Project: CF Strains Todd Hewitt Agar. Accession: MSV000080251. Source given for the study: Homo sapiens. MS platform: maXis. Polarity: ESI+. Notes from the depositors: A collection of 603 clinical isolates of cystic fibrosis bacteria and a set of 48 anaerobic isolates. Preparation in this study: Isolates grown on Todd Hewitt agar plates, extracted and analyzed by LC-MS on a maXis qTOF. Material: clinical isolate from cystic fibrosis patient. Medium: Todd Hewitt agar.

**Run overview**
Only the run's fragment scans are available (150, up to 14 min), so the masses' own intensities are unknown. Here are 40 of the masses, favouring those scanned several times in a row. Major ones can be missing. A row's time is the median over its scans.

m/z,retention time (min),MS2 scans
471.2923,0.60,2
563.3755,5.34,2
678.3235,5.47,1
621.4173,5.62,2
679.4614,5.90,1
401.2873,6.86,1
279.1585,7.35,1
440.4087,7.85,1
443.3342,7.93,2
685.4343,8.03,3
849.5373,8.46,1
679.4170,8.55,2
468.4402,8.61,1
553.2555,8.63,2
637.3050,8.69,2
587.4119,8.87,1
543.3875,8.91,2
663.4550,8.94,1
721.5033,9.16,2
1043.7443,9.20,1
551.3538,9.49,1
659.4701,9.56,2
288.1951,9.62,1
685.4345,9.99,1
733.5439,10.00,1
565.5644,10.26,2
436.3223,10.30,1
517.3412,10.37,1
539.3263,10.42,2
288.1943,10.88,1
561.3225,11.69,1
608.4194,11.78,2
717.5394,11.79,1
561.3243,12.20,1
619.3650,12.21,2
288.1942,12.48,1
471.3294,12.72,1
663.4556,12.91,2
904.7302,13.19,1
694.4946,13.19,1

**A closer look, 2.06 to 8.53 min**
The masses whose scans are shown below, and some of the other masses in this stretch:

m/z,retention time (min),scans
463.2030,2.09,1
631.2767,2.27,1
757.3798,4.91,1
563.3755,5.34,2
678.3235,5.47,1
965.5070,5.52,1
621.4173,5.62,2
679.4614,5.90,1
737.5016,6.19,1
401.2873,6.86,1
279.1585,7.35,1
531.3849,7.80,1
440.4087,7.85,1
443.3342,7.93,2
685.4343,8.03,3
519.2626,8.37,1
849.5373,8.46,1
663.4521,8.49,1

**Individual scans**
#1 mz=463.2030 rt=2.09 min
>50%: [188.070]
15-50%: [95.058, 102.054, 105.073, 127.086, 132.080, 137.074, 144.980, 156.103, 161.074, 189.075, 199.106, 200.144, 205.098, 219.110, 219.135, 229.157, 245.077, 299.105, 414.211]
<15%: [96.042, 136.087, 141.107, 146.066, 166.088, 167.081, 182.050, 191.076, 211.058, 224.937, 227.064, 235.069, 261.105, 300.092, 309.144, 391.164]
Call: Small ions: 156.103 C8H14NO2+, 102.054 C4H8NO2+. No confident formula. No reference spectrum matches.

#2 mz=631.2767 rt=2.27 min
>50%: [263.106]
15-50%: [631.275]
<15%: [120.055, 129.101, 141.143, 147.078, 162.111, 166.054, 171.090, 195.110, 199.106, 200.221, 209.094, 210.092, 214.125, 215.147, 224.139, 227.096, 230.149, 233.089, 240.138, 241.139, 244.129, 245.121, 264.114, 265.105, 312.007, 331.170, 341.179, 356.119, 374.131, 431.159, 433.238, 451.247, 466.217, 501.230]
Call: Likely formula C26H42N6O10S ([M+H]+, ion C26H43N6O10S+). This scan alone may not settle the call.
Possible structures for C26H42N6O10S [M+H]+ (probability):
CS(=O)CCC(NC(=O)C1CCCN1C(=O)C(CCC(=O)O)NC(=O)C(CCCCN)NC(=O)C1CCC(=O)N1)C(=O)O (in silico), p=17%
none of these, p=83%
Peak formulas, by exact mass:
m/z 631.275 C26H43N6O10S+ (precursor)
m/z 431.159 C17H27N4O7S+
m/z 356.119 C13H18N5O7+
m/z 244.129 C10H18N3O4+
m/z 230.149 C10H20N3O3+
m/z 224.139 C11H18N3O2+
m/z 215.147 C12H23OS+
m/z 214.125 C11H20NOS+
m/z 199.106 C9H15N2O3+
m/z 171.090 C11H11N2+
m/z 166.054 C5H12NO3S+
m/z 129.101 C6H13N2O+
m/z 120.055 C6H6N3+

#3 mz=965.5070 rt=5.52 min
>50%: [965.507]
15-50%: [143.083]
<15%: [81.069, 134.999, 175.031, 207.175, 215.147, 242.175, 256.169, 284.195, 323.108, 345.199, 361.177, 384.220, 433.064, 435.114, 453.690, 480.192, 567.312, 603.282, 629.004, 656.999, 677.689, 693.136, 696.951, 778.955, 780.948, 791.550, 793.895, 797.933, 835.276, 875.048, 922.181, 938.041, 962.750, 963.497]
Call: Ion formula probably C48H78NaO18+.

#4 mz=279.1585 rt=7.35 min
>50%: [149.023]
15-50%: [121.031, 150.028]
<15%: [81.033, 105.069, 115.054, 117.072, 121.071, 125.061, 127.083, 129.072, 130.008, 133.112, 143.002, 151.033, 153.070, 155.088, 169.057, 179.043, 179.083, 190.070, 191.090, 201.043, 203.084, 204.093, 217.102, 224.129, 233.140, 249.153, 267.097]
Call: Likely formula C16H22O4 ([M+H]+, ion C16H23O4+). Much of the strong signal is not assigned to this ion.

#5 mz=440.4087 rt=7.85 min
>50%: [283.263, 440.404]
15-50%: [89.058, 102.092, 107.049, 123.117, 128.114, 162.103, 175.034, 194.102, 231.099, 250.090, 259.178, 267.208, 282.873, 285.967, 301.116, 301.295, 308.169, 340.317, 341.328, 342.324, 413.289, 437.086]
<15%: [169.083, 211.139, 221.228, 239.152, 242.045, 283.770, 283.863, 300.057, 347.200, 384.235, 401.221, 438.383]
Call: Ion formula probably C27H54NO3+. This scan alone may not settle the call.

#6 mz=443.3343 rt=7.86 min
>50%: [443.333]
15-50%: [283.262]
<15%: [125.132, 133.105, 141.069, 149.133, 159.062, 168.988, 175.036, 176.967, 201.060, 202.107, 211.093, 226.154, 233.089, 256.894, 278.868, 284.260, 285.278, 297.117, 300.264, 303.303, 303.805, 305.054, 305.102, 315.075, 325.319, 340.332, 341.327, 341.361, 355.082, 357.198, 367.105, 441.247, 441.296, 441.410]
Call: Small ions: 149.133 C11H17+, 125.132 C9H17+. No confident formula. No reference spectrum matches.

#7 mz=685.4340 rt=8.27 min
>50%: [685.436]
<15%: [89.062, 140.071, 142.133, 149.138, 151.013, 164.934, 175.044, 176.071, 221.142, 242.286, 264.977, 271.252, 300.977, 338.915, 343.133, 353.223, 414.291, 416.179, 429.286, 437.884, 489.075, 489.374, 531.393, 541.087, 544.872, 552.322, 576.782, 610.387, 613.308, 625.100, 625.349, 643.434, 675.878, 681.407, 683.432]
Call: Ion formula probably C42H63NaO4P+. This ion alone may not settle the call.

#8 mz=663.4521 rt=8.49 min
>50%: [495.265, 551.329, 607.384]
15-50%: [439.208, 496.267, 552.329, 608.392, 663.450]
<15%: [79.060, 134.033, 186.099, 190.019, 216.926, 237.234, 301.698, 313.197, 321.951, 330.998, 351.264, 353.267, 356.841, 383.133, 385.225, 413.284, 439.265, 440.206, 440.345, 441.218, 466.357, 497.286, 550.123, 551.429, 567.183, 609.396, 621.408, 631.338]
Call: [M+H]+ of C42H63O4P; a weak lead is Tris(2,4-di-tert-butylphenyl)phosphate, CC(C)(C)c1ccc(OP(=O)(Oc2ccc(C(C)(C)C)cc2C(C)(C)C)Oc2ccc(C(C)(C)C)cc2C(C)(C)C)c(C(C)(C)C)c1 or something close to it. This scan alone may not settle the call.
Possible structures for C42H63O4P [M+H]+ (probability):
Tris(2,4-di-tert-butylphenyl)phosphate, CC(C)(C)c1ccc(OP(=O)(Oc2ccc(C(C)(C)C)cc2C(C)(C)C)Oc2ccc(C(C)(C)C)cc2C(C)(C)C)c(C(C)(C)C)c1, p=47%
tris(2,6-ditert-butylphenyl) phosphate, CC(C)(C)c1cccc(C(C)(C)C)c1OP(=O)(Oc1c(C(C)(C)C)cccc1C(C)(C)C)Oc1c(C(C)(C)C)cccc1C(C)(C)C, p=6%
tris(2,5-ditert-butylphenyl) phosphate, CC(C)(C)c1ccc(C(C)(C)C)c(OP(=O)(Oc2cc(C(C)(C)C)ccc2C(C)(C)C)Oc2cc(C(C)(C)C)ccc2C(C)(C)C)c1, p=3%
none of these, p=44%
Peak formulas, by exact mass:
m/z 663.450 C42H64O4P+ (precursor)
m/z 621.408 C39H58O4P+ loss of C3H6
m/z 607.384 C38H56O4P+ loss of C4H8
m/z 551.329 C34H48O4P+
m/z 495.265 C30H40O4P+
m/z 441.218 C26H34O4P+
m/z 413.284 C30H37O+
m/z 351.264 C18H40O4P+

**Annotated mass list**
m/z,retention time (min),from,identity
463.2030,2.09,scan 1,not assigned
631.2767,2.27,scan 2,probably C26H42N6O10S [M+H]+
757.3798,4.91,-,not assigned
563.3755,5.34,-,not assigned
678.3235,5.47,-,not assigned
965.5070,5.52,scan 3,tentatively C48H78NaO18+
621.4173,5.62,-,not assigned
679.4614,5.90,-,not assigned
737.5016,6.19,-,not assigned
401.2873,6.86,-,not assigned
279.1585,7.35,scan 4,probably C16H22O4 [M+H]+ (the spectrum may be mixed)
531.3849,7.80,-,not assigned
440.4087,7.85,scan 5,tentatively C27H54NO3+
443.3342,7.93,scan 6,not assigned
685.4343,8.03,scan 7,tentatively C42H63NaO4P+
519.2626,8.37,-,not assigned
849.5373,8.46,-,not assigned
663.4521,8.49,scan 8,"tentatively Tris(2,4-di-tert-butylphenyl)phosphate or an isomer, C42H63O4P [M+H]+, usually a lab contaminant"